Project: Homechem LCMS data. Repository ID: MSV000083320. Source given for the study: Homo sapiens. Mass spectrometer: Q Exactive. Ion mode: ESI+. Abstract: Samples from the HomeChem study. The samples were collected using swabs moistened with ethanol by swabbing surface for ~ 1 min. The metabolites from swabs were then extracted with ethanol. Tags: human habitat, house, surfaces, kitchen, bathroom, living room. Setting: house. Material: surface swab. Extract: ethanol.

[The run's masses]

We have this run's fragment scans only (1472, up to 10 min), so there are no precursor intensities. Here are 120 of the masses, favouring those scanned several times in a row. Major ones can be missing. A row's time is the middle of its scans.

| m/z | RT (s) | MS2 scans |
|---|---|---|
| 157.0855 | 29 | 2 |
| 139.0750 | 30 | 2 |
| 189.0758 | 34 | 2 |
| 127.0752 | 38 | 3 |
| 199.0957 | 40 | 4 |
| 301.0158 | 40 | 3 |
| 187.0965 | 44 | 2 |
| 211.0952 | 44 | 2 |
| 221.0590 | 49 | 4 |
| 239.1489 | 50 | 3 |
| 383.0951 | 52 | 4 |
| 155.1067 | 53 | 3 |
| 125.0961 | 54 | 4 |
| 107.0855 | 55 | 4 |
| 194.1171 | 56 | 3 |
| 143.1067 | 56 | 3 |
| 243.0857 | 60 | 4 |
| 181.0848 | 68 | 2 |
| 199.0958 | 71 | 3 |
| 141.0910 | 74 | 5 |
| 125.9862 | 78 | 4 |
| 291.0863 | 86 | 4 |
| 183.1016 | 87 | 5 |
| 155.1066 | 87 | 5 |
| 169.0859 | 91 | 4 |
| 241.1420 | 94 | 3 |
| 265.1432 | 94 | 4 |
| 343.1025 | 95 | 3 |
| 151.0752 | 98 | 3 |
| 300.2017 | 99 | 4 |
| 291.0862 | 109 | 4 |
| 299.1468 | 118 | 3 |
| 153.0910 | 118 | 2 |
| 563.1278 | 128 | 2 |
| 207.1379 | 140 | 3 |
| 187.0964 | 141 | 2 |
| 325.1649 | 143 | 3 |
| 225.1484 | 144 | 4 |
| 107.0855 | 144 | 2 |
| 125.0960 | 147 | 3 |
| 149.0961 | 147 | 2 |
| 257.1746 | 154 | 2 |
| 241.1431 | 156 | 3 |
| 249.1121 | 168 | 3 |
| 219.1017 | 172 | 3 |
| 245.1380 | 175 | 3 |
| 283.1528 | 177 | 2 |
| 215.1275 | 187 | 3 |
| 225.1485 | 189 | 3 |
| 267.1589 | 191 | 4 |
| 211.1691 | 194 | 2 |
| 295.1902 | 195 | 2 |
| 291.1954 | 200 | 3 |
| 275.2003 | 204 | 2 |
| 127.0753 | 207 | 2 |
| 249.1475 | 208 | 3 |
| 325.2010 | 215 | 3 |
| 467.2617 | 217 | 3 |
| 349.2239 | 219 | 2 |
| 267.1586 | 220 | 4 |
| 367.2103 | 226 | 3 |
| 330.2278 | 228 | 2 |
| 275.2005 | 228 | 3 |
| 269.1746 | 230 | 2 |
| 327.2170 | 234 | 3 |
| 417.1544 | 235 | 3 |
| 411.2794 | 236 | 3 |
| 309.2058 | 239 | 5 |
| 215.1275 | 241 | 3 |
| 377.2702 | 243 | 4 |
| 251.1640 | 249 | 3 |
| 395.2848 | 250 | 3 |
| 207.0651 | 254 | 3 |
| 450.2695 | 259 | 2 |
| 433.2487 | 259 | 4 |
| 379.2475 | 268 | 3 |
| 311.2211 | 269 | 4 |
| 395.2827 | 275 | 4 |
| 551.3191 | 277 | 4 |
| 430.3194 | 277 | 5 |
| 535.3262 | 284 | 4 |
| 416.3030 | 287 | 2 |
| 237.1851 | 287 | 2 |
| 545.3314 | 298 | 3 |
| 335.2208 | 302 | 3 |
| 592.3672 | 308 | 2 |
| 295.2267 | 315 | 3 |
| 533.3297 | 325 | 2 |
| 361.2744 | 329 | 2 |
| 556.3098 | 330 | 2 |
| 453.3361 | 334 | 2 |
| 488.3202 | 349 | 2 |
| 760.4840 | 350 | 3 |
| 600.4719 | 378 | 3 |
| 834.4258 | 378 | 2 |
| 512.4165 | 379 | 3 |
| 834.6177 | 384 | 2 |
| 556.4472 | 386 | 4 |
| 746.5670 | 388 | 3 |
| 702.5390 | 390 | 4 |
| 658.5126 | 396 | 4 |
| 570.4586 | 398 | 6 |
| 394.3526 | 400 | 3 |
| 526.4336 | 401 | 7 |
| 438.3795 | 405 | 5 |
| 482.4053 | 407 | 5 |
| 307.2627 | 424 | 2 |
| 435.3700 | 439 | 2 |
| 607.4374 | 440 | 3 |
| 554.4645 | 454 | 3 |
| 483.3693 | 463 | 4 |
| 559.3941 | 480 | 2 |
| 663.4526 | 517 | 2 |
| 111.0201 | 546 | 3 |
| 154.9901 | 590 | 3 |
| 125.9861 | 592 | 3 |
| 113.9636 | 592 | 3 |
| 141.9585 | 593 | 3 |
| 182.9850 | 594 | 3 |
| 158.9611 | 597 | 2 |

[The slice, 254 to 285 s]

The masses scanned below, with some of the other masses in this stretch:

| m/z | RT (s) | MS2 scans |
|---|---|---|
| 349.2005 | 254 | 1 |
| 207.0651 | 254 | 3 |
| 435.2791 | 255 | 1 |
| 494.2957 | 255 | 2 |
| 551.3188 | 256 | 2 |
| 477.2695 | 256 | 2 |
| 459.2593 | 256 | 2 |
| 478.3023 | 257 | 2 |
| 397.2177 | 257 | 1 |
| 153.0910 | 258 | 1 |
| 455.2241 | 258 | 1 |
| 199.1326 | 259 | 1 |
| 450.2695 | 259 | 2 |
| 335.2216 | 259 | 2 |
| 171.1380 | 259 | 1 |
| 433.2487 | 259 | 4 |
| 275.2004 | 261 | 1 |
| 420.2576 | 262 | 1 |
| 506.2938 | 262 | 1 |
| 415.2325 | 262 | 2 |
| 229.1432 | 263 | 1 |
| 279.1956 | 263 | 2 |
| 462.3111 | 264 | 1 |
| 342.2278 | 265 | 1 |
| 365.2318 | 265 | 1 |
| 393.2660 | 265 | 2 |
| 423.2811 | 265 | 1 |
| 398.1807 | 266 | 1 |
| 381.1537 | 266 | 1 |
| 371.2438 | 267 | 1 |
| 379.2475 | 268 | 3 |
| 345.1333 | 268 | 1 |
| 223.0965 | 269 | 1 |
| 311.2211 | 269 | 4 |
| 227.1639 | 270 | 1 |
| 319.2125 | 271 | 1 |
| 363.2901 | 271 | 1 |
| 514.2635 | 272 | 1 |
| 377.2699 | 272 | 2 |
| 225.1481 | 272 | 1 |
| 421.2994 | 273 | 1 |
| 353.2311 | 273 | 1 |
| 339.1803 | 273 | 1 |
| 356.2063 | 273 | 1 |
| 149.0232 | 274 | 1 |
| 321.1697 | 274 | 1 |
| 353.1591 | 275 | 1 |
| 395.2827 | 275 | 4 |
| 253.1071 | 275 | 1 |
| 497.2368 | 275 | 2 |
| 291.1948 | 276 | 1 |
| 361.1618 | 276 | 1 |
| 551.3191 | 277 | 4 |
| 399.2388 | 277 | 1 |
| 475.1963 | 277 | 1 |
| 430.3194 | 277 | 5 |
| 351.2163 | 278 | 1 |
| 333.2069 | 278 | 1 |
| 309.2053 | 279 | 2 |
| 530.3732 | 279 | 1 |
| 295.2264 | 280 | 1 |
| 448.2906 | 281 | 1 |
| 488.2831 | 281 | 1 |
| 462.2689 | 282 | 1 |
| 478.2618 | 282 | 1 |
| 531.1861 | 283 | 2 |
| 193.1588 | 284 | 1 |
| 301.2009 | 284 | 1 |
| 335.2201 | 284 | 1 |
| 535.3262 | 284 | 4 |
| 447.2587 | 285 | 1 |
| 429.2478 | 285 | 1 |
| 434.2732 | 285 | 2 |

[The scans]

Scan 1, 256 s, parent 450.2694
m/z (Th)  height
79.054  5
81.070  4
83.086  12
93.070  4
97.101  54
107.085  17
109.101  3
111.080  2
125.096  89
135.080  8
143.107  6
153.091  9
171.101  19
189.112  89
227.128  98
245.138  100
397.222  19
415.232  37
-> Tentative composition C21H40NO9+.
Fragment ions:
79.054: C6H7+
81.070: C6H9+
83.086: C6H11+
93.070: C7H9+
97.101: C7H13+
107.085: C8H11+
125.096: C8H13O+
135.080: C9H11O+
143.107: C8H15O2+
153.091: C9H13O2+
171.101: C9H15O3+
189.112: C9H17O4+
227.128: C12H19O4+
245.138: C12H21O5+
397.222: C21H33O7+ loss of 2 H2O + NH3
415.232: C21H35O8+ loss of H2O + NH3

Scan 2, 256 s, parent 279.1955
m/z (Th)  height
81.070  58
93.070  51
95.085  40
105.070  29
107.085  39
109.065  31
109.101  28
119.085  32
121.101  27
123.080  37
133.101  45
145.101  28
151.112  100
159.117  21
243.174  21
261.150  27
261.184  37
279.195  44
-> Composition C17H27O3+; not identified further. (p = 1.00).
Fragment ions:
81.070: C6H9+
93.070: C7H9+
95.085: C7H11+
105.070: C8H9+
107.085: C8H11+
109.065: C7H9O+
109.101: C8H13+
119.085: C9H11+
121.101: C9H13+
123.080: C8H11O+
133.101: C10H13+
145.101: C11H13+
151.112: C10H15O+
159.117: C12H15+
243.174: C17H23O+ loss of 2 H2O
261.184: C17H25O2+ loss of H2O
279.195: C17H27O3+ (precursor)

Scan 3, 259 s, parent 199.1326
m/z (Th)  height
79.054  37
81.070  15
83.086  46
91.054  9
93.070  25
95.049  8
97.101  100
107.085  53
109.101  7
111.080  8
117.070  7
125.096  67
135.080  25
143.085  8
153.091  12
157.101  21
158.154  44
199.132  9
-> Composition C11H19O3+; not identified further. (p = 1.00).
Fragment ions:
79.054: C6H7+
81.070: C6H9+
83.086: C6H11+
91.054: C7H7+
93.070: C7H9+
95.049: C6H7O+
97.101: C7H13+
107.085: C8H11+ loss of C3H8O3
109.101: C8H13+ loss of C3H6O3
111.080: C7H11O+ loss of C4H8O2
117.070: C9H9+
125.096: C8H13O+ loss of C3H6O2
135.080: C9H11O+
153.091: C9H13O2+ loss of C2H6O
199.132: C11H19O3+ (precursor)
Possible structures for C11H20O4 [M+H-H2O]+ (probability):
azelaic acid monoethyl ester, CCOC(=O)CCCCCCCC(=O)O 0.30
none of these 0.70

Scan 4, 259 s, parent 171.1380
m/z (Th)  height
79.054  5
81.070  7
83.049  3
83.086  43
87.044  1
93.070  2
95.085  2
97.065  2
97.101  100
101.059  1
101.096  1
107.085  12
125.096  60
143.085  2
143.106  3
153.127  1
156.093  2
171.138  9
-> Composition C10H19O2+; not identified further. (p = 1.00).
Fragment ions:
79.054: C6H7+
81.070: C6H9+ loss of C4H10O2
83.086: C6H11+ loss of C4H8O2
97.101: C7H13+ loss of C3H6O2
107.085: C8H11+
125.096: C8H13O+ loss of C2H6O
171.138: C10H19O2+ (precursor)

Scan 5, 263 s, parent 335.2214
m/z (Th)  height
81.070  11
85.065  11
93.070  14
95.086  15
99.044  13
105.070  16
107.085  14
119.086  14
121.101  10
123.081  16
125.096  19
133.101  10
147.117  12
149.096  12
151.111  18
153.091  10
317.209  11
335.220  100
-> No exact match. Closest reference: a known compound, CC1=C(CCC(C)CC(=O)O)C2(C)CCCC(C)(C)C2C(=O)C1 ([M+H]+ 321.2424), shifted by +13.9793 (+O -H2). Ion C20H31O4+, neutral C20H30O4. Treat the relationship as a lead only.
Fragment ions:
81.070: C6H9+
93.070: C7H9+
95.086: C7H11+
105.070: C8H9+
107.085: C8H11+
119.086: C9H11+
121.101: C9H13+
123.081: C8H11O+
125.096: C8H13O+
133.101: C10H13+
147.117: C11H15+
149.096: C10H13O+
151.111: C10H15O+
153.091: C9H13O2+
335.220: C20H31O4+ (precursor)

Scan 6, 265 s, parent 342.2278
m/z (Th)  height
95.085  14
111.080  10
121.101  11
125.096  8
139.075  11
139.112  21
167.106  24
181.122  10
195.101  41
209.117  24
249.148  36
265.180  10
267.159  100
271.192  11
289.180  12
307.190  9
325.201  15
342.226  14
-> Composition C18H32NO5+; not identified further. (p = 0.94).
Fragment ions:
95.085: C7H11+
111.080: C7H11O+
121.101: C9H13+
125.096: C8H13O+
139.075: C8H11O2+
139.112: C9H15O+
167.106: C10H15O2+
181.122: C11H17O2+
195.101: C11H15O3+
209.117: C12H17O3+
249.148: C15H21O3+
265.180: C16H25O3+ loss of C2H7NO2
267.159: C15H23O4+ loss of C3H9NO
271.192: C18H25NO+•
289.180: C18H25O3+ loss of 2 H2O + NH3
307.190: C18H27O4+ loss of H2O + NH3
325.201: C18H29O5+ loss of NH3
342.226: C18H32NO5+ (precursor)

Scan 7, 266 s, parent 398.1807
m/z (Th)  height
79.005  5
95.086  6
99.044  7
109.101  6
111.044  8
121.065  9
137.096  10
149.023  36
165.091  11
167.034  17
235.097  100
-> Ion C19H28NO8+, likely [M+NH4]+ of C19H24O8; structure open. (p = 0.86).
Fragment ions:
95.086: C7H11+
99.044: C5H7O2+
109.101: C8H13+
111.044: C6H7O2+
121.065: C8H9O+
137.096: C9H13O+
149.023: C8H5O3+
165.091: C10H13O2+
167.034: C8H7O4+
235.097: C13H15O4+

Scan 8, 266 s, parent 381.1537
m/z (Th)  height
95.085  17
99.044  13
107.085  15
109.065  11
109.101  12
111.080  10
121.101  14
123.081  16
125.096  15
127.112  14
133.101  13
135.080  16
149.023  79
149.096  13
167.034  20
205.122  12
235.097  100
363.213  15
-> Tentative composition C19H25O8+. (p = 0.77).
Fragment ions:
95.085: C7H11+
99.044: C5H7O2+
107.085: C8H11+
109.065: C7H9O+
109.101: C8H13+
111.080: C7H11O+
121.101: C9H13+
123.081: C8H11O+
125.096: C8H13O+
127.112: C8H15O+
133.101: C10H13+
135.080: C9H11O+
149.023: C8H5O3+
149.096: C10H13O+
167.034: C8H7O4+
205.122: C13H17O2+
235.097: C13H15O4+

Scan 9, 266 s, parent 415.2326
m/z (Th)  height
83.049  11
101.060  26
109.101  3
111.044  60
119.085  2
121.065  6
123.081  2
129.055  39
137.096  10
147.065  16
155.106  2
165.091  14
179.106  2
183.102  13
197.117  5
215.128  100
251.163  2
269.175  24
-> Composition C21H35O8+; not identified further. (p = 0.94).
Fragment ions:
83.049: C5H7O+
101.060: C5H9O2+
111.044: C6H7O2+
121.065: C8H9O+
129.055: C6H9O3+
137.096: C9H13O+
147.065: C6H11O4+
165.091: C10H13O2+
183.102: C10H15O3+
197.117: C11H17O3+
215.128: C11H19O4+
269.175: C15H25O4+

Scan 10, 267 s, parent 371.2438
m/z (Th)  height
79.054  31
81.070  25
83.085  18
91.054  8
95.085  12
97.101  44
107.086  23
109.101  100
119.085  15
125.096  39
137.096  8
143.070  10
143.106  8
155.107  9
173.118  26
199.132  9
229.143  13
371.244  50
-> Composition C20H35O6+; not identified further. This ion alone may not settle the call. (p = 0.90).
Fragment ions:
79.054: C6H7+
81.070: C6H9+
83.085: C6H11+
91.054: C7H7+
95.085: C7H11+
97.101: C7H13+
107.086: C8H11+
109.101: C8H13+
119.085: C9H11+
125.096: C8H13O+
137.096: C9H13O+
143.070: C7H11O3+
143.106: C8H15O2+
155.107: C9H15O2+
173.118: C9H17O3+
199.132: C11H19O3+
229.143: C12H21O4+
371.244: C20H35O6+ (precursor)

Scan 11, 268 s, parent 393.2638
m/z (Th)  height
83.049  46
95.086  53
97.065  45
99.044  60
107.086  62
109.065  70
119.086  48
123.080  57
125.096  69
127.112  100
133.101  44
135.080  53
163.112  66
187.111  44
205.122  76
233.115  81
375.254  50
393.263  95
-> Composition C23H37O5+; not identified further. (p = 0.98).
Fragment ions:
83.049: C5H7O+
95.086: C7H11+
97.065: C6H9O+
99.044: C5H7O2+
107.086: C8H11+
109.065: C7H9O+
119.086: C9H11+
123.080: C8H11O+
125.096: C8H13O+
127.112: C8H15O+
133.101: C10H13+
135.080: C9H11O+
163.112: C11H15O+
187.111: C13H15O+
205.122: C13H17O2+
375.254: C23H35O4+ loss of H2O
393.263: C23H37O5+ (precursor)

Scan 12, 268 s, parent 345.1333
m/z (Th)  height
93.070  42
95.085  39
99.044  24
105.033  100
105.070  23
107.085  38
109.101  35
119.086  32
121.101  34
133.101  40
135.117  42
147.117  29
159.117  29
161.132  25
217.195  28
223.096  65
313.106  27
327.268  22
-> Tentative composition C19H21O6+. (p = 0.77).
Fragment ions:
93.070: C7H9+
95.085: C7H11+
99.044: C5H7O2+
105.033: C7H5O+
105.070: C8H9+
107.085: C8H11+
109.101: C8H13+
119.086: C9H11+
121.101: C9H13+
133.101: C10H13+
135.117: C10H15+
147.117: C11H15+
159.117: C12H15+
161.132: C12H17+
223.096: C12H15O4+
313.106: C18H17O5+ loss of CH4O

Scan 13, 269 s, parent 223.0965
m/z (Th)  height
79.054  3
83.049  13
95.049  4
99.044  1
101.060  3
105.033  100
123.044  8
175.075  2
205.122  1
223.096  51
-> Composition C12H15O4+; not identified further. (p = 1.00).
Fragment ions:
83.049: C5H7O+
105.033: C7H5O+
123.044: C7H7O2+
223.096: C12H15O4+ (precursor)

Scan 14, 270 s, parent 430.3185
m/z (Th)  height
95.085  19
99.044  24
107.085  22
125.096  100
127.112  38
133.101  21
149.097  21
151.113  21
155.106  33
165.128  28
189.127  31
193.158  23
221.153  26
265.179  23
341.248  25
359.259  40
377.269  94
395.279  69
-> Ion C23H44NO6+, likely [M+NH4]+ of C23H40O6; structure open. (p = 0.91).
Fragment ions:
95.085: C7H11+
99.044: C5H7O2+
107.085: C8H11+
125.096: C8H13O+
127.112: C8H15O+
133.101: C10H13+
149.097: C10H13O+
151.113: C10H15O+
155.106: C9H15O2+
165.128: C11H17O+
189.127: C13H17O+
193.158: C13H21O+
221.153: C14H21O2+
341.248: C23H33O2+
377.269: C23H37O4+ loss of 2 H2O + NH3
395.279: C23H39O5+ loss of H2O + NH3

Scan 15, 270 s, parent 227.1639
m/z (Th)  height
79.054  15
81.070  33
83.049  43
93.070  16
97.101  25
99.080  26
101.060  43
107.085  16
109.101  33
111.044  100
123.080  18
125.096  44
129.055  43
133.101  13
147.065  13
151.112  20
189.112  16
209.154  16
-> Composition C13H23O3+; not identified further. (p = 0.99).
Fragment ions:
79.054: C6H7+
81.070: C6H9+
83.049: C5H7O+
93.070: C7H9+
97.101: C7H13+
99.080: C6H11O+
101.060: C5H9O2+
107.085: C8H11+
109.101: C8H13+
111.044: C6H7O2+
123.080: C8H11O+
125.096: C8H13O+
129.055: C6H9O3+ loss of C7H14
133.101: C10H13+
151.112: C10H15O+ loss of C3H8O2
209.154: C13H21O2+ loss of H2O

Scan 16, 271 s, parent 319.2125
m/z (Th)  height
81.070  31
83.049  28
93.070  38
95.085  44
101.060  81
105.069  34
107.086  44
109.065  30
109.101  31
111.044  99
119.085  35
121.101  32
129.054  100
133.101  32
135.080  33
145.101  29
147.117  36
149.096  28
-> Tentative composition C16H31O6+. This scan alone may not settle the call. (p = 0.59).
Fragment ions:
81.070: C6H9+
83.049: C5H7O+
93.070: C7H9+
95.085: C7H11+
101.060: C5H9O2+
105.069: C8H9+
107.086: C8H11+
109.065: C7H9O+
109.101: C8H13+
111.044: C6H7O2+
119.085: C9H11+
121.101: C9H13+
129.054: C6H9O3+
133.101: C10H13+
135.080: C9H11O+
145.101: C11H13+
147.117: C11H15+
149.096: C10H13O+
Possible structures for C16H30O6 [M+H]+ (probability):
bis(3-hydroxy-2,2-dimethylpropyl) hexanedioate, CC(C)(CO)COC(=O)CCCCC(=O)OCC(C)(C)CO 0.11
bis(5-hydroxypentyl) hexanedioate, O=C(CCCCC(=O)OCCCCCO)OCCCCCO 0.03
none of these 0.86

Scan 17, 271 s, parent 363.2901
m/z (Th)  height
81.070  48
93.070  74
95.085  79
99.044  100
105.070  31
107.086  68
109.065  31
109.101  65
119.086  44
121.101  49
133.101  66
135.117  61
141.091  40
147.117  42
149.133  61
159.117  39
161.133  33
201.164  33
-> Level 3: related to FA 18:4 ethyl ester, with +C3H6O (+58.0419 Da). Ion C23H39O3+, neutral C23H38O3. The scaffold is a hypothesis.
Fragment ions:
81.070: C6H9+
93.070: C7H9+
95.085: C7H11+
105.070: C8H9+
107.086: C8H11+
109.101: C8H13+
119.086: C9H11+
121.101: C9H13+
133.101: C10H13+
135.117: C10H15+
147.117: C11H15+
149.133: C11H17+
159.117: C12H15+
161.133: C12H17+

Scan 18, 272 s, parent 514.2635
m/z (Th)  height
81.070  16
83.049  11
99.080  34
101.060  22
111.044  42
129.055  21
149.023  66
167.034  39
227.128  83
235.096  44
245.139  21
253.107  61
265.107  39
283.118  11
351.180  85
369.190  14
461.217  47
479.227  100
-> Ion C25H40NO10+, likely [M+NH4]+ of C25H36O10; structure open. (p = 0.94).
Fragment ions:
81.070: C6H9+
83.049: C5H7O+
99.080: C6H11O+
101.060: C5H9O2+
111.044: C6H7O2+
129.055: C6H9O3+
149.023: C8H5O3+
167.034: C8H7O4+
227.128: C12H19O4+
235.096: C13H15O4+
245.139: C12H21O5+
253.107: C13H17O5+
265.107: C14H17O5+
283.118: C14H19O6+
351.180: C19H27O6+
369.190: C19H29O7+
461.217: C25H33O8+ loss of 2 H2O + NH3
479.227: C25H35O9+ loss of H2O + NH3

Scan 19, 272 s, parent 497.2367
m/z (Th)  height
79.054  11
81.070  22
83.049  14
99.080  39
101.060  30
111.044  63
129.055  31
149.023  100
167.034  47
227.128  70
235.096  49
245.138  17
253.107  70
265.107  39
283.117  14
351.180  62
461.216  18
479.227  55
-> Comes out with scan 18, and the two masses fit one molecule, C25H36O10, as [M+NH4]+ there and [M+H]+ here. That would make the ion C25H37O10+.
Fragment ions:
79.054: C6H7+
81.070: C6H9+
83.049: C5H7O+
99.080: C6H11O+
101.060: C5H9O2+
111.044: C6H7O2+
129.055: C6H9O3+
149.023: C8H5O3+
167.034: C8H7O4+
227.128: C12H19O4+
235.096: C13H15O4+
245.138: C12H21O5+
253.107: C13H17O5+
265.107: C14H17O5+
283.117: C14H19O6+
351.180: C19H27O6+
461.216: C25H33O8+ loss of 2 H2O
479.227: C25H35O9+ loss of H2O
Possible structures for C25H36O10 [M+H]+ (probability):
CCC(CO)(COC(=O)CCCCC(=O)O)COC(=O)c1ccc(C(=O)OCC(C)(C)CO)cc1 (in silico) 0.10
none of these 0.90

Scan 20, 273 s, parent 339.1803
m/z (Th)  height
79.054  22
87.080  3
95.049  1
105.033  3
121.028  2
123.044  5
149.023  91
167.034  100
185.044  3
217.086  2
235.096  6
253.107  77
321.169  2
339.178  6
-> Composition C18H27O6+; not identified further. (p = 1.00).
Fragment ions:
79.054: C6H7+
123.044: C7H7O2+
149.023: C8H5O3+
167.034: C8H7O4+
235.096: C13H15O4+
253.107: C13H17O5+ loss of C5H10O
339.178: C18H27O6+ (precursor)

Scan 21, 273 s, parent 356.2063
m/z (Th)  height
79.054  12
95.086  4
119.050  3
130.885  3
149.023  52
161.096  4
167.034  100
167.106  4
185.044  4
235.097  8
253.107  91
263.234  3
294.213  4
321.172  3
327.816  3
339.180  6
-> Ion C18H30NO6+, likely [M+NH4]+ of C18H26O6; structure open. (p = 0.99). Likely class: Benzene and substituted derivatives.
Fragment ions:
79.054: C6H7+
95.086: C7H11+
149.023: C8H5O3+
167.034: C8H7O4+
167.106: C10H15O2+
253.107: C13H17O5+
339.180: C18H27O6+ loss of NH3
Possible structures for C18H26O6 [M+NH4]+ (probability):
bis(3-hydroxy-2,2-dimethylpropyl) benzene-1,4-dicarboxylate, CC(C)(CO)COC(=O)c1ccc(C(=O)OCC(C)(C)CO)cc1 0.28
bis(5-hydroxypentyl) benzene-1,4-dicarboxylate, O=C(OCCCCCO)c1ccc(C(=O)OCCCCCO)cc1 0.06
bis(3-hydroxy-2,2-dimethylpropyl) benzene-1,3-dicarboxylate, CC(C)(CO)COC(=O)c1cccc(C(=O)OCC(C)(C)CO)c1 0.04
bis(2-hydroxypentyl) benzene-1,4-dicarboxylate, CCCC(O)COC(=O)c1ccc(C(=O)OCC(O)CCC)cc1 0.04
none of these 0.58

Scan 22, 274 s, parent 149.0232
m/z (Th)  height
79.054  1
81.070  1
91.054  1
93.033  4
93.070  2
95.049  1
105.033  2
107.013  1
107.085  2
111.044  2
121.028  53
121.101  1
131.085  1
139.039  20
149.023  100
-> Composition C8H5O3+; not identified further. This scan alone may not settle the call. (p = 0.98).
Fragment ions:
93.033: C6H5O+ loss of C2O2
121.028: C7H5O2+ loss of CO
149.023: C8H5O3+ (precursor)

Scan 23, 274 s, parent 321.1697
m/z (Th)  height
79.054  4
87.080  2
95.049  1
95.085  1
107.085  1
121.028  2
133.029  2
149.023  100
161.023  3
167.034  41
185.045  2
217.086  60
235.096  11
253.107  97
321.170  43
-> Appears at about the same time as scan 21, and the two masses fit one molecule, C18H26O6, as [M+NH4]+ there and [M+H-H2O]+ here. The ion is then C18H25O5+.
Fragment ions:
149.023: C8H5O3+
167.034: C8H7O4+
217.086: C13H13O3+
235.096: C13H15O4+ loss of C5H10O
253.107: C13H17O5+ loss of C5H8
321.170: C18H25O5+ (precursor)

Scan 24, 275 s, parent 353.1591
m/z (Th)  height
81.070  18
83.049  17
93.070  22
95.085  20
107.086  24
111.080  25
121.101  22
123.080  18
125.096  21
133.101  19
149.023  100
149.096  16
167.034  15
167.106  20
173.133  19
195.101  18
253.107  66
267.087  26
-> Tentative composition C18H25O7+. (p = 0.82).
Fragment ions:
81.070: C6H9+
83.049: C5H7O+
93.070: C7H9+
95.085: C7H11+
107.086: C8H11+
111.080: C7H11O+
121.101: C9H13+
123.080: C8H11O+
125.096: C8H13O+
133.101: C10H13+
149.023: C8H5O3+
149.096: C10H13O+
167.034: C8H7O4+
167.106: C10H15O2+
173.133: C13H17+
195.101: C11H15O3+
253.107: C13H17O5+
267.087: C13H15O6+ loss of C5H10O

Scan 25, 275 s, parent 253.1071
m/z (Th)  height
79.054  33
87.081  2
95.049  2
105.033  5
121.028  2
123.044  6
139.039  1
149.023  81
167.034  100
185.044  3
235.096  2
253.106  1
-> Composition C13H17O5+; not identified further. (p = 1.00).
Fragment ions:
79.054: C6H7+
105.033: C7H5O+
123.044: C7H7O2+
149.023: C8H5O3+
167.034: C8H7O4+ loss of C5H10O
253.106: C13H17O5+ (precursor)

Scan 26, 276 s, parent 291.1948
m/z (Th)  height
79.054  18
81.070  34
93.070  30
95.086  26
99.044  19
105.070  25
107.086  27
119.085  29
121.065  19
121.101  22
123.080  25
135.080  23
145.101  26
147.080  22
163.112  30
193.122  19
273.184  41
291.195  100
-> Composition C18H27O3+; not identified further. (p = 1.00).
Fragment ions:
79.054: C6H7+
81.070: C6H9+
93.070: C7H9+
95.086: C7H11+
99.044: C5H7O2+
105.070: C8H9+
107.086: C8H11+
119.085: C9H11+
121.065: C8H9O+
121.101: C9H13+
123.080: C8H11O+
135.080: C9H11O+
145.101: C11H13+
147.080: C10H11O+
163.112: C11H15O+
193.122: C12H17O2+ loss of C6H10O
273.184: C18H25O2+ loss of H2O
291.195: C18H27O3+ (precursor)

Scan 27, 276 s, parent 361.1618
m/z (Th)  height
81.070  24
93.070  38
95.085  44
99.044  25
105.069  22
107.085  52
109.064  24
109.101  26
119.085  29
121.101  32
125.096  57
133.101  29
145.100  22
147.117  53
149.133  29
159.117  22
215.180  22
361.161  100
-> Comes out with scan 21, and the two masses fit one molecule, C18H26O6, as [M+NH4]+ there and [M+Na]+ here. The ion is then C18H26NaO6+.
Fragment ions:
81.070: C6H9+
93.070: C7H9+
95.085: C7H11+
99.044: C5H7O2+
105.069: C8H9+
107.085: C8H11+
109.064: C7H9O+
109.101: C8H13+
119.085: C9H11+
121.101: C9H13+
125.096: C8H13O+
133.101: C10H13+
145.100: C11H13+
147.117: C11H15+
149.133: C11H17+
159.117: C12H15+
215.180: C16H23+
361.161: C18H26NaO6+ (precursor)

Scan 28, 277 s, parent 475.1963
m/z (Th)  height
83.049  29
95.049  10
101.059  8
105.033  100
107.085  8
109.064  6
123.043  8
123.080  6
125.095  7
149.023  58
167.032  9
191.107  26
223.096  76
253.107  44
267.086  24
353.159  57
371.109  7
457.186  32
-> Tentative composition C25H31O9+. (p = 0.78).
Fragment ions:
83.049: C5H7O+
95.049: C6H7O+
101.059: C5H9O2+
105.033: C7H5O+
107.085: C8H11+
109.064: C7H9O+
123.043: C7H7O2+
123.080: C8H11O+
125.095: C8H13O+
149.023: C8H5O3+
191.107: C12H15O2+
223.096: C12H15O4+
253.107: C13H17O5+
267.086: C13H15O6+
353.159: C18H25O7+
457.186: C25H29O8+ loss of H2O

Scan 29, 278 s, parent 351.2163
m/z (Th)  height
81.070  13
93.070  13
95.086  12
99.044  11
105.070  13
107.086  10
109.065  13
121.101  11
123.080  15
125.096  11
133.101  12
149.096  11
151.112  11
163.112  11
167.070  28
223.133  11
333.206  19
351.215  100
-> Composition C20H31O5+; not identified further. (p = 1.00).
Fragment ions:
81.070: C6H9+
93.070: C7H9+
95.086: C7H11+
99.044: C5H7O2+
105.070: C8H9+
107.086: C8H11+
109.065: C7H9O+
121.101: C9H13+
123.080: C8H11O+
125.096: C8H13O+
133.101: C10H13+
149.096: C10H13O+
151.112: C10H15O+
163.112: C11H15O+
167.070: C9H11O3+
223.133: C13H19O3+
333.206: C20H29O4+ loss of H2O
351.215: C20H31O5+ (precursor)

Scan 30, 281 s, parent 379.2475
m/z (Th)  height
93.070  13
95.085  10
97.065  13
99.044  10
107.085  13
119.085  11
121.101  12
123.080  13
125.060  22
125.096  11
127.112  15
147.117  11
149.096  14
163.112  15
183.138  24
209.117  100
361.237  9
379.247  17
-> Composition C22H35O5+; not identified further. (p = 1.00).
Fragment ions:
93.070: C7H9+
95.085: C7H11+
97.065: C6H9O+
99.044: C5H7O2+
107.085: C8H11+
119.085: C9H11+
121.101: C9H13+
123.080: C8H11O+
125.060: C7H9O2+
125.096: C8H13O+
127.112: C8H15O+
147.117: C11H15+
149.096: C10H13O+
163.112: C11H15O+
183.138: C11H19O2+
209.117: C12H17O3+
361.237: C22H33O4+ loss of H2O
379.247: C22H35O5+ (precursor)

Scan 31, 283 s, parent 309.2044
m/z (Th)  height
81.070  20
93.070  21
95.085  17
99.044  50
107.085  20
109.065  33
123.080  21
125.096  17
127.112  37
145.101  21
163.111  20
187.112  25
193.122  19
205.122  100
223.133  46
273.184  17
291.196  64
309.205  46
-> Composition C18H29O4+; not identified further. (p = 0.99).
Fragment ions:
81.070: C6H9+
93.070: C7H9+
95.085: C7H11+
99.044: C5H7O2+
107.085: C8H11+
109.065: C7H9O+
123.080: C8H11O+
125.096: C8H13O+
127.112: C8H15O+
145.101: C11H13+
163.111: C11H15O+
193.122: C12H17O2+
205.122: C13H17O2+
223.133: C13H19O3+ loss of C5H10O
273.184: C18H25O2+ loss of 2 H2O
291.196: C18H27O3+ loss of H2O
309.205: C18H29O4+ (precursor)

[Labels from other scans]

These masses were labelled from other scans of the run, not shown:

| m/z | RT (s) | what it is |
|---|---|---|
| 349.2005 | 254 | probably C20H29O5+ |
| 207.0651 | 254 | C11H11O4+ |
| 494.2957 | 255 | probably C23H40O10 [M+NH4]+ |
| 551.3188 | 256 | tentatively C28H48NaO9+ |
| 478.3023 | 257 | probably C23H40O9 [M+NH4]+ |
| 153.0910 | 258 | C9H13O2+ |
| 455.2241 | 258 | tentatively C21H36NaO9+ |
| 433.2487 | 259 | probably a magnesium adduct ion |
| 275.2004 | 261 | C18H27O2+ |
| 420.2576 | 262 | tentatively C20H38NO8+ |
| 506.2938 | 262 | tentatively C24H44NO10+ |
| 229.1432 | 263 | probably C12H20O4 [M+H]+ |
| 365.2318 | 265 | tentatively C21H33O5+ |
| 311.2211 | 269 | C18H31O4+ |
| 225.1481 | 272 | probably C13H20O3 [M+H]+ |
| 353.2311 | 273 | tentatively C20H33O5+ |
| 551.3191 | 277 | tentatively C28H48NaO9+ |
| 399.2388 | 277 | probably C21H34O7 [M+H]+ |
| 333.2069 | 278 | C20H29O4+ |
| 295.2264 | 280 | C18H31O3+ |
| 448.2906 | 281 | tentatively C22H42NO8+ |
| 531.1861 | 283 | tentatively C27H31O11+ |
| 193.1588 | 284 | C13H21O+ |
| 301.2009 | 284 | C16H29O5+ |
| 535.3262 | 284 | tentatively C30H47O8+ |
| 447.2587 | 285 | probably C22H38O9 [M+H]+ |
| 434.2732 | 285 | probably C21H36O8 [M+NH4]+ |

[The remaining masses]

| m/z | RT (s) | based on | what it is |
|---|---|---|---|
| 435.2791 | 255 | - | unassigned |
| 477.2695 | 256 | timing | probably [M+H]+ of the molecule that gives 494.2957 (C23H40O10) |
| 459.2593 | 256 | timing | probably [M+H-H2O]+ of the molecule that gives 494.2957 (C23H40O10) |
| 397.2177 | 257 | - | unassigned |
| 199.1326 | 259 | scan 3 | C11H19O3+ |
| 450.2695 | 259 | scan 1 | tentatively C21H40NO9+ |
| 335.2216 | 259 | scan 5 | probably C20H30O4 [M+H]+ |
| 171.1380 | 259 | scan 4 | C10H19O2+ |
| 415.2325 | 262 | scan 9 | C21H35O8+ |
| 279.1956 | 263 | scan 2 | C17H27O3+ |
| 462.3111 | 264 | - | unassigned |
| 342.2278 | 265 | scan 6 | C18H32NO5+ |
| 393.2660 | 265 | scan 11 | C23H37O5+ |
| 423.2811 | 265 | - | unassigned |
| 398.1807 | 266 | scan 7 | probably C19H24O8 [M+NH4]+ |
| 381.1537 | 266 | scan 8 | tentatively C19H25O8+ |
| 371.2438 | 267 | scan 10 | probably C20H35O6+ |
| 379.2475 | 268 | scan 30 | C22H35O5+ |
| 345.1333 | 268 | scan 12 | tentatively C19H21O6+ |
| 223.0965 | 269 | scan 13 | C12H15O4+ |
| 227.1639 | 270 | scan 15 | C13H23O3+ |
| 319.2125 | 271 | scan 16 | tentatively C16H31O6+ |
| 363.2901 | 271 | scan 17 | C23H39O3+ |
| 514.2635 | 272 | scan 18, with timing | probably [M+NH4]+ of the molecule that gives 497.2368 (C25H36O10) |
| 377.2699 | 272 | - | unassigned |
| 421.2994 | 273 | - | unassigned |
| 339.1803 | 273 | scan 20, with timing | probably [M+H]+ of the molecule that gives 356.2063 (C18H26O6) |
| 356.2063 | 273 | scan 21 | probably C18H26O6 [M+NH4]+ |
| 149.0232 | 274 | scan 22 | probably C8H5O3+ |
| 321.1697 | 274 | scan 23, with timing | probably [M+H-H2O]+ of the molecule that gives 356.2063 (C18H26O6) |
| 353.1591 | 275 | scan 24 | tentatively C18H25O7+ |
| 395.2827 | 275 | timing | probably [M+H-H2O]+ of the molecule that gives 430.3194 (C23H40O6) |
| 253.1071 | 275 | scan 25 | C13H17O5+ |
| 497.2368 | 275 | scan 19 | probably C25H36O10 [M+H]+ |
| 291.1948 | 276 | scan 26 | C18H27O3+ |
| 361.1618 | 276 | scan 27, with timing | probably [M+Na]+ of the molecule that gives 356.2063 (C18H26O6) |
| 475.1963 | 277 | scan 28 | tentatively C25H31O9+ |
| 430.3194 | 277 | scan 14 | probably C23H40O6 [M+NH4]+ |
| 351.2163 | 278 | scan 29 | C20H31O5+ |
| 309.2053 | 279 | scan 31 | C18H29O4+ |
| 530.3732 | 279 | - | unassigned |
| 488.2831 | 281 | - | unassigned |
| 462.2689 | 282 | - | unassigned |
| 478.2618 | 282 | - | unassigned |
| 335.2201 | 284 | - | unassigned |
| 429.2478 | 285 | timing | probably [M+H-H2O]+ of the molecule that gives 447.2587 (C22H38O9) |

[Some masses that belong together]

- At 255 s, 3 masses probably come from one molecule, C23H40O10: 494.2957 [M+NH4]+, 477.2695 [M+H]+ and 459.2593 [M+H-H2O]+.
- At 273 s, 4 masses probably come from one molecule, C18H26O6: 356.2063 [M+NH4]+, 339.1803 [M+H]+, 361.1618 [M+Na]+ and 321.1697 [M+H-H2O]+.
- At 275 s, 2 masses probably come from one molecule, C25H36O10: 497.2368 [M+H]+ and 514.2635 [M+NH4]+.
- At 277 s, 2 masses probably come from one molecule, C23H40O6: 430.3194 [M+NH4]+ and 395.2827 [M+H-H2O]+.
- At 285 s, 2 masses probably come from one molecule, C22H38O9: 447.2587 [M+H]+ and 429.2478 [M+H-H2O]+.